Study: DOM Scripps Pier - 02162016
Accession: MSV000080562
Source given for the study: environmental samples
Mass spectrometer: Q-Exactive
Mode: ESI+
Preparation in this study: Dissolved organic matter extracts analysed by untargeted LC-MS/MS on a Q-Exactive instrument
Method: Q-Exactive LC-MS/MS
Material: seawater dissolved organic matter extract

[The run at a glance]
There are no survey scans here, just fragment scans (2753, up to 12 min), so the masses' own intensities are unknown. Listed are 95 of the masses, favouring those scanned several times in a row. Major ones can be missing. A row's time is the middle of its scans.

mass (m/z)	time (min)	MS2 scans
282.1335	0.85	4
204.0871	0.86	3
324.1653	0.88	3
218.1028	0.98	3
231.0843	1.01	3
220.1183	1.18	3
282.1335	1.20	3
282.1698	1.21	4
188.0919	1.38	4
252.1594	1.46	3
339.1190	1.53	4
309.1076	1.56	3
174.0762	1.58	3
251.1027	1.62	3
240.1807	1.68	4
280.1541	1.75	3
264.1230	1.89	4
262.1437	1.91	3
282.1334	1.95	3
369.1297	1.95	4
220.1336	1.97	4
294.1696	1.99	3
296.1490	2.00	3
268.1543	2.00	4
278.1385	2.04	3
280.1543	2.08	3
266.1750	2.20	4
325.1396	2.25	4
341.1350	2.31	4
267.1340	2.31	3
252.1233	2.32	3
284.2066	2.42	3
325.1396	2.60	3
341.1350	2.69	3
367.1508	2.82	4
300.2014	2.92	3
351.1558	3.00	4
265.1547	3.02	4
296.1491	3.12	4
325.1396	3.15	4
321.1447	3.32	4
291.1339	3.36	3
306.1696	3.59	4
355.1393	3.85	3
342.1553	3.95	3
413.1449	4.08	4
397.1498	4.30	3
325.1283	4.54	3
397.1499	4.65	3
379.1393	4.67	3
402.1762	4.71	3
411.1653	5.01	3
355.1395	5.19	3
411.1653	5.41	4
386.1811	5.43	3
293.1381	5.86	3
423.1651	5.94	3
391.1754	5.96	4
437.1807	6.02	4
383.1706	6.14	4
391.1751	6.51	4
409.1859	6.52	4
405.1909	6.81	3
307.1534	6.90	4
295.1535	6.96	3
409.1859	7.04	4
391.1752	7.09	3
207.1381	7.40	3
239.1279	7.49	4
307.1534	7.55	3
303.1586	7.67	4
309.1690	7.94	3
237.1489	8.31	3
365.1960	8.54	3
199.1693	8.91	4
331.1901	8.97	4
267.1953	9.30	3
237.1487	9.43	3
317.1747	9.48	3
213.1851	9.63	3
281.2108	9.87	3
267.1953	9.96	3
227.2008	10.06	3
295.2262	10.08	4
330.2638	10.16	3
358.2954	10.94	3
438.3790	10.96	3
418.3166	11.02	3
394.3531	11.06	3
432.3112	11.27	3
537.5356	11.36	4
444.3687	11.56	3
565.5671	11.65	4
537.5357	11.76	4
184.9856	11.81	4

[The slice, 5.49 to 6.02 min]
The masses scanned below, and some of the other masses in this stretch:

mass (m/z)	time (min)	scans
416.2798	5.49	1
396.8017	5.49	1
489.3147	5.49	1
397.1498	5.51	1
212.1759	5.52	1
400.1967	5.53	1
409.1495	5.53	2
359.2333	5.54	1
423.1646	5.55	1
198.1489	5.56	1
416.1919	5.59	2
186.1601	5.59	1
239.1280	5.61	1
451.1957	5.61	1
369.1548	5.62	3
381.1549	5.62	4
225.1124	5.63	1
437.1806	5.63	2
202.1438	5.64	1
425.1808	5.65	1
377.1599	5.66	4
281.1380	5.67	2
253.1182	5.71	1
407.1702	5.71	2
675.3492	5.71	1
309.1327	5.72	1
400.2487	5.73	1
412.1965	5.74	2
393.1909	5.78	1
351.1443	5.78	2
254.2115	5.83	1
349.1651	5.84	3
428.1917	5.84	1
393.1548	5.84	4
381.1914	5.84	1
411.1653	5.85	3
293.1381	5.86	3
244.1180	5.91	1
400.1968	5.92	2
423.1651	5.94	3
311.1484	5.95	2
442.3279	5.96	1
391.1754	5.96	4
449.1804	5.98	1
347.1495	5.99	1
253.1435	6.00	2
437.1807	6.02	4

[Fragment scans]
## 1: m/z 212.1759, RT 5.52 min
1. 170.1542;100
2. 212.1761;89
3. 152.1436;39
C11H22N3O+; most likely C11H21N3O as [M+H]+. No structure assigned. (p = 0.82).
Peaks:
- 212.1761 = precursor
- 170.1542 = C10H20NO+ (CH2N2 lost)
- 152.1436 = C10H18N+ (CH4N2O lost)

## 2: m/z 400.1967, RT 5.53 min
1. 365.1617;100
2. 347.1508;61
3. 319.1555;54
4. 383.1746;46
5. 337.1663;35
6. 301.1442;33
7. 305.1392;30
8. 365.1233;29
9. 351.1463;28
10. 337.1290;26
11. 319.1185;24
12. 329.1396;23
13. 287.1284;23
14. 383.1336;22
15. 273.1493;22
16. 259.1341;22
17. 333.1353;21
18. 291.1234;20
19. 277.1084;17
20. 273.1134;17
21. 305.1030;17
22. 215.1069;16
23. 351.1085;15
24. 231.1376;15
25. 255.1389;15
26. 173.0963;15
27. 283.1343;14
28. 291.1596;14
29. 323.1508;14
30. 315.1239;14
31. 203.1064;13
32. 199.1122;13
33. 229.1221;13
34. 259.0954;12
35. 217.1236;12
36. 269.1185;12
C19H30NO8+; most likely C19H26O8 as [M+NH4]+. No structure assigned. (p = 0.95).
Peaks:
- 347.1508 = C19H23O6+ (2 H2O + NH3 lost)
- 337.1663 = C18H25O6+ (CH5NO2 lost)
- 337.1290 = C17H21O7+
- 329.1396 = C19H21O5+
- 319.1555 = C18H23O5+
- 319.1185 = C17H19O6+
- 315.1239 = C18H19O5+
- 305.1392 = C17H21O5+
- 305.1030 = C16H17O6+
- 301.1442 = C18H21O4+
- 291.1596 = C17H23O4+
- 291.1234 = C16H19O5+
- 287.1284 = C17H19O4+
- 283.1343 = C18H19O3+
- 273.1493 = C17H21O3+
- 273.1134 = C16H17O4+
- 269.1185 = C17H17O3+
- 259.1341 = C16H19O3+
- 255.1389 = C17H19O2+
- 231.1376 = C15H19O2+
- 215.1069 = C14H15O2+
- 203.1064 = C13H15O2+
- 199.1122 = C14H15O+
- 173.0963 = C12H13O+

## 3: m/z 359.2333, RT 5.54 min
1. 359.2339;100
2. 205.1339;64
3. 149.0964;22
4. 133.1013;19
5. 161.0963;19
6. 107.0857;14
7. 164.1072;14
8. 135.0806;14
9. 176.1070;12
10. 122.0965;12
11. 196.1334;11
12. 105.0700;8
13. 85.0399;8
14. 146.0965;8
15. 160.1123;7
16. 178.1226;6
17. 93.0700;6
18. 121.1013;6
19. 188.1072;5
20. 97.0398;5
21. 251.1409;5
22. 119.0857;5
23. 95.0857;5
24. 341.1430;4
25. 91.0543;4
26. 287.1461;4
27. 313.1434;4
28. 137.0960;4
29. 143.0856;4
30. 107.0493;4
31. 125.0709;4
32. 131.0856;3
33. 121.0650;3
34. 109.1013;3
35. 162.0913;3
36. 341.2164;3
C21H31N2O3+; most likely C21H30N2O3 as [M+H]+. No structure assigned. (p = 0.82).
Peaks:
- 359.2339 = precursor
- 205.1339 = C12H17N2O+
- 196.1334 = C11H18NO2+
- 188.1072 = C12H14NO+
- 178.1226 = C11H16NO+
- 176.1070 = C11H14NO+
- 164.1072 = C10H14NO+
- 162.0913 = C10H12NO+
- 161.0963 = C11H13O+
- 160.1123 = C11H14N+
- 149.0964 = C10H13O+
- 146.0965 = C10H12N+
- 143.0856 = C11H11+
- 137.0960 = C9H13O+
- 135.0806 = C9H11O+
- 133.1013 = C10H13+
- 131.0856 = C10H11+
- 125.0709 = C6H9N2O+
- 122.0965 = C8H12N+
- 121.1013 = C9H13+
- 121.0650 = C8H9O+
- 119.0857 = C9H11+
- 109.1013 = C8H13+
- 107.0857 = C8H11+
- 107.0493 = C7H7O+
- 105.0700 = C8H9+
- 97.0398 = C4H5N2O+
- 95.0857 = C7H11+
- 93.0700 = C7H9+
- 91.0543 = C7H7+
- 85.0399 = C3H5N2O+

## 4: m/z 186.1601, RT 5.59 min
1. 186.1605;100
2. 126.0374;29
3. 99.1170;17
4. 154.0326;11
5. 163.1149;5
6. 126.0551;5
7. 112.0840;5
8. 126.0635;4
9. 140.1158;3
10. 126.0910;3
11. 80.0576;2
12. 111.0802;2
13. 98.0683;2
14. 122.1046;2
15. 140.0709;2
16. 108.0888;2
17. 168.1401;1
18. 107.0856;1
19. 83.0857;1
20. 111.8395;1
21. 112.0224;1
By mass alone: 99.1170 C7H15+.

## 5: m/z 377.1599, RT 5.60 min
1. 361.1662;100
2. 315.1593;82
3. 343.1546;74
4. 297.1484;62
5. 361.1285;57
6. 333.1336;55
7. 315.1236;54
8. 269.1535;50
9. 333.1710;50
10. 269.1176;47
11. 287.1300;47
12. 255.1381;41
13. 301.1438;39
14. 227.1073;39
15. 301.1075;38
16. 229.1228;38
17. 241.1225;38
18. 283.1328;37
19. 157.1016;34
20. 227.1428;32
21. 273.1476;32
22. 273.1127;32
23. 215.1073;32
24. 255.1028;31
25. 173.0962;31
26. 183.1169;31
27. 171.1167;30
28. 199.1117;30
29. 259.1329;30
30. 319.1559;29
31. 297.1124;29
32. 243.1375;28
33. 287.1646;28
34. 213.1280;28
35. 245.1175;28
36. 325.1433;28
Composition C20H25O7+; not identified further. (p = 0.96).
Peaks:
- 361.1285 = C19H21O7+ (CH4 lost)
- 333.1710 = C19H25O5+ (CO2 lost)
- 333.1336 = C18H21O6+ (C2H4O lost)
- 315.1593 = C19H23O4+ (CH2O3 lost)
- 315.1236 = C18H19O5+ (C2H6O2 lost)
- 301.1438 = C18H21O4+ (C2H4O3 lost)
- 301.1075 = C17H17O5+ (C3H8O2 lost)
- 297.1484 = C19H21O3+ (CH4O4 lost)
- 297.1124 = C18H17O4+
- 287.1646 = C18H23O3+ (C2H2O4 lost)
- 283.1328 = C18H19O3+ (C2H6O4 lost)
- 273.1127 = C16H17O4+
- 269.1535 = C18H21O2+
- 269.1176 = C17H17O3+
- 259.1329 = C16H19O3+
- 255.1381 = C17H19O2+
- 255.1028 = C16H15O3+
- 245.1175 = C15H17O3+
- 243.1375 = C16H19O2+
- 241.1225 = C16H17O2+
- 229.1228 = C15H17O2+
- 227.1428 = C16H19O+
- 227.1073 = C15H15O2+
- 215.1073 = C14H15O2+
- 213.1280 = C15H17O+
- 199.1117 = C14H15O+
- 183.1169 = C14H15+
- 173.0962 = C12H13O+
- 171.1167 = C13H15+
- 157.1016 = C12H13+

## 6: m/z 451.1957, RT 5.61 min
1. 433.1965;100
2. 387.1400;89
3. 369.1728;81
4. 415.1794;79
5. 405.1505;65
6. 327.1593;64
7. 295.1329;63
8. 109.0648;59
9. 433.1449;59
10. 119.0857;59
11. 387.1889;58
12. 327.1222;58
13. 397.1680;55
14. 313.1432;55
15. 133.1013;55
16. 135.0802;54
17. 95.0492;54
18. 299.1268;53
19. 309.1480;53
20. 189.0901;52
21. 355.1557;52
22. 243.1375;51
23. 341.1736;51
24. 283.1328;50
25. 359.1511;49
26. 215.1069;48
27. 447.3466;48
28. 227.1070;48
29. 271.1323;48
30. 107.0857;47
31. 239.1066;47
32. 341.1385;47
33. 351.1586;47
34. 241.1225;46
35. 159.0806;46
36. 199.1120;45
Best ion formula, uncertain: C23H31O9+. A better scan would help confirm this. (p = 0.84).
Peaks:
- 355.1557 = C21H23O5+
- 351.1586 = C22H23O4+
- 341.1385 = C20H21O5+
- 327.1593 = C20H23O4+
- 313.1432 = C19H21O4+
- 309.1480 = C20H21O3+
- 283.1328 = C18H19O3+
- 271.1323 = C17H19O3+
- 243.1375 = C16H19O2+
- 241.1225 = C16H17O2+
- 239.1066 = C16H15O2+
- 227.1070 = C15H15O2+
- 215.1069 = C14H15O2+
- 199.1120 = C14H15O+
- 159.0806 = C11H11O+
- 135.0802 = C9H11O+
- 133.1013 = C10H13+
- 119.0857 = C9H11+
- 109.0648 = C7H9O+
- 107.0857 = C8H11+
- 95.0492 = C6H7O+

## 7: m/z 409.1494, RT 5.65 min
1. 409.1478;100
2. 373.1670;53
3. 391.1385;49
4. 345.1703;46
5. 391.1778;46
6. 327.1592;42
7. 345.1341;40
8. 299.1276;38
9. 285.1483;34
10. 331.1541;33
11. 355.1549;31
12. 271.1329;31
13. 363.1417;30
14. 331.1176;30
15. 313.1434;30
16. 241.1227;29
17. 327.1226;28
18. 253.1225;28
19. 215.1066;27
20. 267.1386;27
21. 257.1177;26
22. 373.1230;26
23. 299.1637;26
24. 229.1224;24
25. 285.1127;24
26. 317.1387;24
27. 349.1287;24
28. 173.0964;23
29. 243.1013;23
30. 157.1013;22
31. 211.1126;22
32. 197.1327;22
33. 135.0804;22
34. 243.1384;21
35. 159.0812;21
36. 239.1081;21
Composition C20H25O9+; not identified further. (p = 0.99).
Peaks:
- 409.1478 = precursor
- 391.1385 = C20H23O8+ (H2O lost)
- 349.1287 = C18H21O7+ (C2H4O2 lost)
- 345.1341 = C19H21O6+ (CH2O2 + H2O lost)
- 331.1541 = C19H23O5+ (CH2O4 lost)
- 331.1176 = C18H19O6+ (C2H6O3 lost)
- 327.1226 = C19H19O5+
- 317.1387 = C18H21O5+ (C2H4O4 lost)
- 313.1434 = C19H21O4+ (CH4O5 lost)
- 299.1276 = C18H19O4+
- 285.1483 = C18H21O3+
- 285.1127 = C17H17O4+
- 271.1329 = C17H19O3+
- 267.1386 = C18H19O2+
- 257.1177 = C16H17O3+
- 253.1225 = C17H17O2+
- 243.1384 = C16H19O2+
- 243.1013 = C15H15O3+
- 241.1227 = C16H17O2+
- 229.1224 = C15H17O2+
- 215.1066 = C14H15O2+
- 211.1126 = C15H15O+
- 197.1327 = C15H17+
- 173.0964 = C12H13O+
- 159.0812 = C11H11O+
- 157.1013 = C12H13+
- 135.0804 = C9H11O+

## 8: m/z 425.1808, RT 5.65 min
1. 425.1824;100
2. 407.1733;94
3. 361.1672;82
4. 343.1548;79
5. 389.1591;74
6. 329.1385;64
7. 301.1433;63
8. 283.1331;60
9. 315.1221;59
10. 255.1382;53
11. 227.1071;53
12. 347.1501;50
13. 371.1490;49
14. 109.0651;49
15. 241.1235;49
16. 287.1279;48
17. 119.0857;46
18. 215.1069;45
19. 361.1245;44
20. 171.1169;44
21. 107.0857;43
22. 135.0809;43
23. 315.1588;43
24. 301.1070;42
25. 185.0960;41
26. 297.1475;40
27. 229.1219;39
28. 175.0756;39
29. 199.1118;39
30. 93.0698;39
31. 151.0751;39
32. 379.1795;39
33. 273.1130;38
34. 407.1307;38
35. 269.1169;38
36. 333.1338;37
C21H29O9+; most likely C21H28O9 as [M+H]+. No structure assigned. (p = 0.90).
Peaks:
- 425.1824 = precursor
- 389.1591 = C21H25O7+ (2 H2O lost)
- 371.1490 = C21H23O6+ (3 H2O lost)
- 347.1501 = C19H23O6+ (C2H6O3 lost)
- 343.1548 = C20H23O5+
- 333.1338 = C18H21O6+ (C3H8O3 lost)
- 329.1385 = C19H21O5+
- 315.1588 = C19H23O4+
- 315.1221 = C18H19O5+
- 301.1433 = C18H21O4+
- 287.1279 = C17H19O4+
- 283.1331 = C18H19O3+
- 273.1130 = C16H17O4+
- 255.1382 = C17H19O2+
- 241.1235 = C16H17O2+
- 229.1219 = C15H17O2+
- 227.1071 = C15H15O2+
- 215.1069 = C14H15O2+
- 199.1118 = C14H15O+
- 185.0960 = C13H13O+
- 175.0756 = C11H11O2+
- 171.1169 = C13H15+
- 151.0751 = C9H11O2+
- 135.0809 = C9H11O+
- 119.0857 = C9H11+
- 109.0651 = C7H9O+
- 107.0857 = C8H11+
- 93.0698 = C7H9+

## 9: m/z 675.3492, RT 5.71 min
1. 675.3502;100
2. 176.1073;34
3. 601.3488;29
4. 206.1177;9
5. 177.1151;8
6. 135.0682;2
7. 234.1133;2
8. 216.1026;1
Losses from the precursor: C2H2O3 to 601.3488. Formula candidates: C35H51N2O11+, score 0.23.

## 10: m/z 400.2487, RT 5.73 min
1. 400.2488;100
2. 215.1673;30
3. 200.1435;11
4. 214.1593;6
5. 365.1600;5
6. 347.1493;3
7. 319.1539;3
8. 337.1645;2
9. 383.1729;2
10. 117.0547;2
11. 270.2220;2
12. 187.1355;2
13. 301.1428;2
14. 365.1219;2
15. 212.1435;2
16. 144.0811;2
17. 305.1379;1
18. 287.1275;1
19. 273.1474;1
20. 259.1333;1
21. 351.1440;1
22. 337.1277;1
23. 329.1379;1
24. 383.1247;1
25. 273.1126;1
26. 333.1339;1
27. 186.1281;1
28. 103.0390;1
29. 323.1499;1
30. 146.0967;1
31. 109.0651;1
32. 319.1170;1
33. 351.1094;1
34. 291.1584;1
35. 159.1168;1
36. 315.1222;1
Best ion formula, uncertain: C24H34NO4+. (p = 0.90).
Peaks:
- 400.2488 = precursor
- 301.1428 = C18H21O4+ (C6H13N lost)
- 287.1275 = C17H19O4+
- 270.2220 = C19H28N+
- 215.1673 = C15H21N+•
- 214.1593 = C15H20N+
- 212.1435 = C15H18N+
- 200.1435 = C14H18N+
- 144.0811 = C10H10N+
- 117.0547 = C5H9O3+

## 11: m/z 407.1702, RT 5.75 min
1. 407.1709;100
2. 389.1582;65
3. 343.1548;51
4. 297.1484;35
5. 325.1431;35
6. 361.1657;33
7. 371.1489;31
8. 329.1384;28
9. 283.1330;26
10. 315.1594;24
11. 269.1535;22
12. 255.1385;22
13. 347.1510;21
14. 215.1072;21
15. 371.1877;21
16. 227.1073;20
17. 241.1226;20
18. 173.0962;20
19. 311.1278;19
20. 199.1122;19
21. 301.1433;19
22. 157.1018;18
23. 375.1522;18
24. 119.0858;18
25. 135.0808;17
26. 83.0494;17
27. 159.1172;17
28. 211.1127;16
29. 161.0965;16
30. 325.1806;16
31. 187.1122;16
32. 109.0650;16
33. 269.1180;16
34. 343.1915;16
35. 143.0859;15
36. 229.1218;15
C21H27O8+; most likely C21H26O8 as [M+H]+. No structure assigned. (p = 0.84).
Peaks:
- 407.1709 = precursor
- 371.1489 = C21H23O6+ (2 H2O lost)
- 361.1657 = C20H25O6+ (CH2O2 lost)
- 343.1548 = C20H23O5+ (CH2O2 + H2O lost)
- 329.1384 = C19H21O5+ (C2H6O3 lost)
- 325.1431 = C20H21O4+
- 315.1594 = C19H23O4+ (C2H4O4 lost)
- 311.1278 = C19H19O4+
- 301.1433 = C18H21O4+
- 297.1484 = C19H21O3+
- 283.1330 = C18H19O3+
- 269.1535 = C18H21O2+
- 269.1180 = C17H17O3+
- 255.1385 = C17H19O2+
- 241.1226 = C16H17O2+
- 229.1218 = C15H17O2+
- 227.1073 = C15H15O2+
- 215.1072 = C14H15O2+
- 211.1127 = C15H15O+
- 199.1122 = C14H15O+
- 187.1122 = C13H15O+
- 173.0962 = C12H13O+
- 161.0965 = C11H13O+
- 159.1172 = C12H15+
- 157.1018 = C12H13+
- 143.0859 = C11H11+
- 135.0808 = C9H11O+
- 119.0858 = C9H11+
- 109.0650 = C7H9O+
- 83.0494 = C5H7O+

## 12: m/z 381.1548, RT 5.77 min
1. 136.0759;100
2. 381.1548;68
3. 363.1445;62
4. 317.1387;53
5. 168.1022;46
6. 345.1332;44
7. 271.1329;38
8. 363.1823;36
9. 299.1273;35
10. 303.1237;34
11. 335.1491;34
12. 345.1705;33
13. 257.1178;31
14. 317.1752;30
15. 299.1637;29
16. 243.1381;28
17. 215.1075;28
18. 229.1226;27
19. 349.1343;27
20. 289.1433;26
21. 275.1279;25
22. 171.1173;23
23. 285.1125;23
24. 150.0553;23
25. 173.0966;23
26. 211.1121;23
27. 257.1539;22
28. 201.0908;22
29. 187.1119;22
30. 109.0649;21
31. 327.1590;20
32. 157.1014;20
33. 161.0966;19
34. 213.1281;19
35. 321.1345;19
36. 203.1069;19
C19H25O8+; most likely C19H24O8 as [M+H]+. No structure assigned. (p = 0.90).
Peaks:
- 381.1548 = precursor
- 363.1445 = C19H23O7+ (H2O lost)
- 345.1332 = C19H21O6+ (2 H2O lost)
- 335.1491 = C18H23O6+ (CH2O2 lost)
- 321.1345 = C17H21O6+ (C2H4O2 lost)
- 317.1387 = C18H21O5+ (CH2O2 + H2O lost)
- 303.1237 = C17H19O5+ (C2H6O3 lost)
- 299.1273 = C18H19O4+
- 289.1433 = C17H21O4+ (C2H4O4 lost)
- 285.1125 = C17H17O4+
- 275.1279 = C16H19O4+
- 271.1329 = C17H19O3+
- 257.1539 = C17H21O2+
- 257.1178 = C16H17O3+
- 243.1381 = C16H19O2+
- 229.1226 = C15H17O2+
- 215.1075 = C14H15O2+
- 213.1281 = C15H17O+
- 211.1121 = C15H15O+
- 203.1069 = C13H15O2+
- 201.0908 = C13H13O2+
- 187.1119 = C13H15O+
- 173.0966 = C12H13O+
- 171.1173 = C13H15+
- 161.0966 = C11H13O+
- 157.1014 = C12H13+
- 109.0649 = C7H9O+

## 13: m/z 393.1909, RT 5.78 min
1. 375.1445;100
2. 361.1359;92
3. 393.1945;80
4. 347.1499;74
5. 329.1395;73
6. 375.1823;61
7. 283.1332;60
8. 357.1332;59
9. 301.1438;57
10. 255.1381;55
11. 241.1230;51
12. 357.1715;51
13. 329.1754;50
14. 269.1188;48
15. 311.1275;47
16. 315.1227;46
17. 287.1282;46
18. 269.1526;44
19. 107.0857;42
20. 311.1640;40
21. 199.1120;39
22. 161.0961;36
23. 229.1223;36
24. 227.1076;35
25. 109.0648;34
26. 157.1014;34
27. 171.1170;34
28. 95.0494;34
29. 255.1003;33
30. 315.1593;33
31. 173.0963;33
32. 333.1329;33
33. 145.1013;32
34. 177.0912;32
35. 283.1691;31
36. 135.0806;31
C21H29O7+; most likely C21H28O7 as [M+H]+. No structure assigned. (p = 0.87).
Peaks:
- 393.1945 = precursor
- 375.1823 = C21H27O6+ (H2O lost)
- 357.1715 = C21H25O5+ (2 H2O lost)
- 347.1499 = C19H23O6+ (C2H6O lost)
- 333.1329 = C18H21O6+ (C3H8O lost)
- 329.1754 = C20H25O4+ (CH2O2 + H2O lost)
- 329.1395 = C19H21O5+
- 315.1593 = C19H23O4+ (C2H6O3 lost)
- 315.1227 = C18H19O5+
- 311.1640 = C20H23O3+
- 311.1275 = C19H19O4+
- 301.1438 = C18H21O4+ (C3H8O3 lost)
- 287.1282 = C17H19O4+
- 283.1691 = C19H23O2+
- 283.1332 = C18H19O3+
- 255.1381 = C17H19O2+
- 241.1230 = C16H17O2+
- 229.1223 = C15H17O2+
- 227.1076 = C15H15O2+
- 199.1120 = C14H15O+
- 177.0912 = C11H13O2+
- 173.0963 = C12H13O+
- 171.1170 = C13H15+
- 161.0961 = C11H13O+
- 157.1014 = C12H13+
- 145.1013 = C11H13+
- 135.0806 = C9H11O+
- 109.0648 = C7H9O+
- 107.0857 = C8H11+
- 95.0494 = C6H7O+

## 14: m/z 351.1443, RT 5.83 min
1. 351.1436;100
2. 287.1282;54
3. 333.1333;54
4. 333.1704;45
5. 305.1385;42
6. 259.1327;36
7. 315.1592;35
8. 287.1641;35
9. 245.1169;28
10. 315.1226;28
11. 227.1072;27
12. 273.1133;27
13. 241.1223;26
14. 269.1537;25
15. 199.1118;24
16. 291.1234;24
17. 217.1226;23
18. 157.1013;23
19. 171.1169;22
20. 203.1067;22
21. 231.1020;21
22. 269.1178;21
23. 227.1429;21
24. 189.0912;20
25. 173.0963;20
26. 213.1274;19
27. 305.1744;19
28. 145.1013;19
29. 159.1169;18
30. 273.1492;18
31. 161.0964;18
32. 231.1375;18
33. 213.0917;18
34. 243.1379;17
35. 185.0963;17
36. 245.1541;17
C18H23O7+; most likely C18H22O7 as [M+H]+. No structure assigned. (p = 0.88).
Peaks:
- 351.1436 = precursor
- 333.1333 = C18H21O6+ (H2O lost)
- 315.1226 = C18H19O5+ (2 H2O lost)
- 305.1385 = C17H21O5+ (CH2O2 lost)
- 291.1234 = C16H19O5+ (C2H4O2 lost)
- 287.1282 = C17H19O4+ (CH2O2 + H2O lost)
- 273.1492 = C17H21O3+ (CH2O4 lost)
- 273.1133 = C16H17O4+ (C2H6O3 lost)
- 269.1178 = C17H17O3+
- 259.1327 = C16H19O3+ (C2H4O4 lost)
- 245.1541 = C16H21O2+
- 245.1169 = C15H17O3+
- 243.1379 = C16H19O2+
- 241.1223 = C16H17O2+
- 231.1375 = C15H19O2+
- 231.1020 = C14H15O3+
- 227.1429 = C16H19O+
- 227.1072 = C15H15O2+
- 217.1226 = C14H17O2+
- 213.1274 = C15H17O+
- 213.0917 = C14H13O2+
- 203.1067 = C13H15O2+
- 199.1118 = C14H15O+
- 189.0912 = C12H13O2+
- 185.0963 = C13H13O+
- 173.0963 = C12H13O+
- 171.1169 = C13H15+
- 161.0964 = C11H13O+
- 159.1169 = C12H15+
- 157.1013 = C12H13+
- 145.1013 = C11H13+

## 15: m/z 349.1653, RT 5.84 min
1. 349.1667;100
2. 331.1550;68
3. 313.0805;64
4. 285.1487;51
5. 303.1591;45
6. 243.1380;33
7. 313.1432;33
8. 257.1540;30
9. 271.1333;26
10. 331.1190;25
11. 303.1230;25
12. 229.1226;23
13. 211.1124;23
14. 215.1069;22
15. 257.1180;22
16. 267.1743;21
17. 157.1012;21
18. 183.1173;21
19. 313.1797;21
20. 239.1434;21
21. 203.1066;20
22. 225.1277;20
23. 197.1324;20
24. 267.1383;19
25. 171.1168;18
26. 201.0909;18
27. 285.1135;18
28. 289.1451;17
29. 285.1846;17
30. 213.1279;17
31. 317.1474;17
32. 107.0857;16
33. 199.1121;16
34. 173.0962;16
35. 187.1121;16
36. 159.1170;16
C19H25O6+; most likely C19H24O6 as [M+H]+. No structure assigned. (p = 0.89).
Peaks:
- 349.1667 = precursor
- 331.1550 = C19H23O5+ (H2O lost)
- 313.1432 = C19H21O4+ (2 H2O lost)
- 303.1591 = C18H23O4+ (CH2O2 lost)
- 303.1230 = C17H19O5+ (C2H6O lost)
- 289.1451 = C17H21O4+ (C2H4O2 lost)
- 285.1487 = C18H21O3+ (CH2O2 + H2O lost)
- 285.1135 = C17H17O4+
- 271.1333 = C17H19O3+ (C2H6O3 lost)
- 267.1383 = C18H19O2+
- 257.1540 = C17H21O2+ (C2H4O4 lost)
- 257.1180 = C16H17O3+ (C3H8O3 lost)
- 243.1380 = C16H19O2+
- 239.1434 = C17H19O+
- 229.1226 = C15H17O2+
- 225.1277 = C16H17O+
- 215.1069 = C14H15O2+
- 213.1279 = C15H17O+
- 211.1124 = C15H15O+
- 203.1066 = C13H15O2+
- 201.0909 = C13H13O2+
- 199.1121 = C14H15O+
- 197.1324 = C15H17+
- 187.1121 = C13H15O+
- 183.1173 = C14H15+
- 173.0962 = C12H13O+
- 171.1168 = C13H15+
- 159.1170 = C12H15+
- 157.1012 = C12H13+
- 107.0857 = C8H11+

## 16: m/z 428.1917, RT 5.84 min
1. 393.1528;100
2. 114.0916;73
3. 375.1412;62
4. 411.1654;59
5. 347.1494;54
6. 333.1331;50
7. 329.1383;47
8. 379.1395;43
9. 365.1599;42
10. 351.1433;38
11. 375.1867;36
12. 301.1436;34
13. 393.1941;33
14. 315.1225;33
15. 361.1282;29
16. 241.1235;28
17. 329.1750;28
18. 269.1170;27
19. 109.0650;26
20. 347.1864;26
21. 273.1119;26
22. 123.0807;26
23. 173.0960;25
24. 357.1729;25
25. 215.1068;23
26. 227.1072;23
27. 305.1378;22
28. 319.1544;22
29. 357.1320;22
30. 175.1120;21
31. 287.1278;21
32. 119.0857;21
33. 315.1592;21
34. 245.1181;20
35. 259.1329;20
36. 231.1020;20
Composition C20H30NO9+; not identified further. (p = 1.00).
Peaks:
- 411.1654 = C20H27O9+ (NH3 lost)
- 379.1395 = C19H23O8+
- 365.1599 = C19H25O7+ (CH5NO2 lost)
- 361.1282 = C19H21O7+
- 351.1433 = C18H23O7+ (C2H7NO2 lost)
- 347.1494 = C19H23O6+
- 333.1331 = C18H21O6+
- 329.1383 = C19H21O5+
- 319.1544 = C18H23O5+
- 315.1592 = C19H23O4+
- 315.1225 = C18H19O5+
- 305.1378 = C17H21O5+
- 301.1436 = C18H21O4+
- 287.1278 = C17H19O4+
- 269.1170 = C17H17O3+
- 259.1329 = C16H19O3+
- 245.1181 = C15H17O3+
- 231.1020 = C14H15O3+
- 227.1072 = C15H15O2+
- 215.1068 = C14H15O2+
- 175.1120 = C12H15O+
- 173.0960 = C12H13O+
- 123.0807 = C8H11O+
- 119.0857 = C9H11+
- 109.0650 = C7H9O+

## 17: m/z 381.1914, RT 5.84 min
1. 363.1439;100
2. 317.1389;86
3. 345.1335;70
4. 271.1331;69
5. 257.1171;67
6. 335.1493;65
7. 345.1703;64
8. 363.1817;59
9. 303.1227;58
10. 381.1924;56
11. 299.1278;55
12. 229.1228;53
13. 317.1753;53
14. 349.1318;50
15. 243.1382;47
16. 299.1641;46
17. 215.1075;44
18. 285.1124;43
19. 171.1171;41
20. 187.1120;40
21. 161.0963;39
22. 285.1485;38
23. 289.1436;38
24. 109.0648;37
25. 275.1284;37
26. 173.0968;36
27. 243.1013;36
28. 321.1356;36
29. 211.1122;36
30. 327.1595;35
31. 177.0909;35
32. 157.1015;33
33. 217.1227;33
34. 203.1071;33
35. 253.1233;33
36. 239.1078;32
C20H29O7+; most likely C20H28O7 as [M+H]+. No structure assigned. (p = 0.89).
Peaks:
- 381.1924 = precursor
- 363.1817 = C20H27O6+ (H2O lost)
- 345.1703 = C20H25O5+ (2 H2O lost)
- 335.1493 = C18H23O6+ (C2H6O lost)
- 327.1595 = C20H23O4+ (3 H2O lost)
- 317.1753 = C19H25O4+ (CH2O2 + H2O lost)
- 317.1389 = C18H21O5+
- 303.1227 = C17H19O5+
- 299.1641 = C19H23O3+
- 299.1278 = C18H19O4+
- 289.1436 = C17H21O4+ (C3H8O3 lost)
- 285.1485 = C18H21O3+
- 285.1124 = C17H17O4+
- 275.1284 = C16H19O4+
- 271.1331 = C17H19O3+
- 253.1233 = C17H17O2+
- 243.1382 = C16H19O2+
- 229.1228 = C15H17O2+
- 217.1227 = C14H17O2+
- 215.1075 = C14H15O2+
- 203.1071 = C13H15O2+
- 187.1120 = C13H15O+
- 177.0909 = C11H13O2+
- 173.0968 = C12H13O+
- 171.1171 = C13H15+
- 161.0963 = C11H13O+
- 157.1015 = C12H13+
- 109.0648 = C7H9O+

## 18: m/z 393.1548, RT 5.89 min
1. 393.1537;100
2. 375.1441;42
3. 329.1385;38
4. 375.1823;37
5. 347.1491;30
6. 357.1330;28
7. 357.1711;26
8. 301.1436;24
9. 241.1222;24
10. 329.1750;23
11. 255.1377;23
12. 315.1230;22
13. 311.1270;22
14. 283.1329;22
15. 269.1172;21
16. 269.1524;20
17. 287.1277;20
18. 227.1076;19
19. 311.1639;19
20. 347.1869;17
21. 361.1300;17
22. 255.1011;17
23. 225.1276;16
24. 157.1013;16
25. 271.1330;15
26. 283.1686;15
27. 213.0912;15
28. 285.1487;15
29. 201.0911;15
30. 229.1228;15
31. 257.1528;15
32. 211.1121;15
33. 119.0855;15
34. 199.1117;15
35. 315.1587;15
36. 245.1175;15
C20H25O8+; most likely C20H24O8 as [M+H]+. No structure assigned. (p = 0.89).
Peaks:
- 393.1537 = precursor
- 375.1441 = C20H23O7+ (H2O lost)
- 361.1300 = C19H21O7+ (CH4O lost)
- 357.1330 = C20H21O6+ (2 H2O lost)
- 347.1491 = C19H23O6+ (CH2O2 lost)
- 329.1385 = C19H21O5+ (CH2O2 + H2O lost)
- 315.1587 = C19H23O4+ (CH2O4 lost)
- 315.1230 = C18H19O5+ (C2H6O3 lost)
- 311.1270 = C19H19O4+
- 301.1436 = C18H21O4+ (C2H4O4 lost)
- 287.1277 = C17H19O4+
- 285.1487 = C18H21O3+
- 283.1329 = C18H19O3+
- 271.1330 = C17H19O3+
- 269.1172 = C17H17O3+
- 255.1377 = C17H19O2+
- 255.1011 = C16H15O3+
- 245.1175 = C15H17O3+
- 241.1222 = C16H17O2+
- 229.1228 = C15H17O2+
- 227.1076 = C15H15O2+
- 225.1276 = C16H17O+
- 213.0912 = C14H13O2+
- 211.1121 = C15H15O+
- 201.0911 = C13H13O2+
- 199.1117 = C14H15O+
- 157.1013 = C12H13+
- 119.0855 = C9H11+

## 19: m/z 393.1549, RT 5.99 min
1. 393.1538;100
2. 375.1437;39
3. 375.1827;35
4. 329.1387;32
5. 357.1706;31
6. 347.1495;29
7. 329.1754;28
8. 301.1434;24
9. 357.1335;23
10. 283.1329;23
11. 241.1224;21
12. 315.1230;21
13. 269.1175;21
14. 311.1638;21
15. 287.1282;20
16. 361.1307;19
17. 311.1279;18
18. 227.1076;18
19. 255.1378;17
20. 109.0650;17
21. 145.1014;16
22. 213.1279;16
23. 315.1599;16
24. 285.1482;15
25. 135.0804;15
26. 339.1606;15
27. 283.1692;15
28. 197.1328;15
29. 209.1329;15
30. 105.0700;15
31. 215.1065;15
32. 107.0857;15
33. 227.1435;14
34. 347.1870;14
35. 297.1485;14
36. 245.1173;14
C20H25O8+; most likely C20H24O8 as [M+H]+. No structure assigned. (p = 0.88).
Peaks:
- 393.1538 = precursor
- 375.1437 = C20H23O7+ (H2O lost)
- 357.1335 = C20H21O6+ (2 H2O lost)
- 347.1495 = C19H23O6+ (CH2O2 lost)
- 329.1387 = C19H21O5+ (CH2O2 + H2O lost)
- 315.1599 = C19H23O4+ (CH2O4 lost)
- 315.1230 = C18H19O5+ (C2H6O3 lost)
- 311.1279 = C19H19O4+
- 301.1434 = C18H21O4+ (C2H4O4 lost)
- 297.1485 = C19H21O3+ (CH4O5 lost)
- 287.1282 = C17H19O4+
- 285.1482 = C18H21O3+
- 283.1329 = C18H19O3+
- 269.1175 = C17H17O3+
- 255.1378 = C17H19O2+
- 245.1173 = C15H17O3+
- 241.1224 = C16H17O2+
- 227.1435 = C16H19O+
- 227.1076 = C15H15O2+
- 215.1065 = C14H15O2+
- 213.1279 = C15H17O+
- 209.1329 = C16H17+
- 197.1328 = C15H17+
- 145.1014 = C11H13+
- 135.0804 = C9H11O+
- 109.0650 = C7H9O+
- 107.0857 = C8H11+
- 105.0700 = C8H9+

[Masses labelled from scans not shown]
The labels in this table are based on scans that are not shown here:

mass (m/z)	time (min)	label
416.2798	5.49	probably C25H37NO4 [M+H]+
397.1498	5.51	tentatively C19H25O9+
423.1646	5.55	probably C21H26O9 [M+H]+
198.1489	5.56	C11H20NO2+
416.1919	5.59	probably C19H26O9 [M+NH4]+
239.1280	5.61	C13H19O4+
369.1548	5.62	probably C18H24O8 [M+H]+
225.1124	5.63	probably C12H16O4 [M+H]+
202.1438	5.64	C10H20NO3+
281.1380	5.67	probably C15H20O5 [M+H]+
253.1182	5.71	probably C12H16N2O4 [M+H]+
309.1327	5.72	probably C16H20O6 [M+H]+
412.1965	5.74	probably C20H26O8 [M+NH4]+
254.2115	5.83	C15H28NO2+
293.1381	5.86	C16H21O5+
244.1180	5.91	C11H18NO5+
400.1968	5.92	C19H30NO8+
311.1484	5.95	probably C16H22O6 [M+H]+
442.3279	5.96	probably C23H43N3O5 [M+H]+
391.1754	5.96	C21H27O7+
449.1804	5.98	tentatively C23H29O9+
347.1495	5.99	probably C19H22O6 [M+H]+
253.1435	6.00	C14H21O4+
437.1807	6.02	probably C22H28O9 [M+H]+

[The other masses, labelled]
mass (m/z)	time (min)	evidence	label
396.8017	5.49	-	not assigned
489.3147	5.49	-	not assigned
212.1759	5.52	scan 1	probably C11H21N3O [M+H]+
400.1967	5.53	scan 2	probably C19H26O8 [M+NH4]+
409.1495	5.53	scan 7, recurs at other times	C20H25O9+ (perhaps background, or a peak's tail)
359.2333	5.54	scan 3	probably C21H30N2O3 [M+H]+
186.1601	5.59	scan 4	not assigned
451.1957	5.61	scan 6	tentatively C23H31O9+
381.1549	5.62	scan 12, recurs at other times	probably C19H24O8 [M+H]+ (perhaps background, or a peak's tail)
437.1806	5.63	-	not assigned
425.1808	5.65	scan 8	probably C21H28O9 [M+H]+
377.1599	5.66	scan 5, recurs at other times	C20H25O7+ (perhaps background, or a peak's tail)
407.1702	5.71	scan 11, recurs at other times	probably C21H26O8 [M+H]+ (perhaps background, or a peak's tail)
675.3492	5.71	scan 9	not assigned
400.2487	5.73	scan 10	tentatively C24H34NO4+
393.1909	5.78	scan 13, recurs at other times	probably C21H28O7 [M+H]+ (perhaps background, or a peak's tail)
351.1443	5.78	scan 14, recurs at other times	probably C18H22O7 [M+H]+ (perhaps background, or a peak's tail)
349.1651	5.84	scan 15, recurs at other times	probably C19H24O6 [M+H]+ (perhaps background, or a peak's tail)
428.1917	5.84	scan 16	C20H30NO9+
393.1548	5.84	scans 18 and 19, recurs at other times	probably C20H24O8 [M+H]+ (perhaps background, or a peak's tail)
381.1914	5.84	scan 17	probably C20H28O7 [M+H]+
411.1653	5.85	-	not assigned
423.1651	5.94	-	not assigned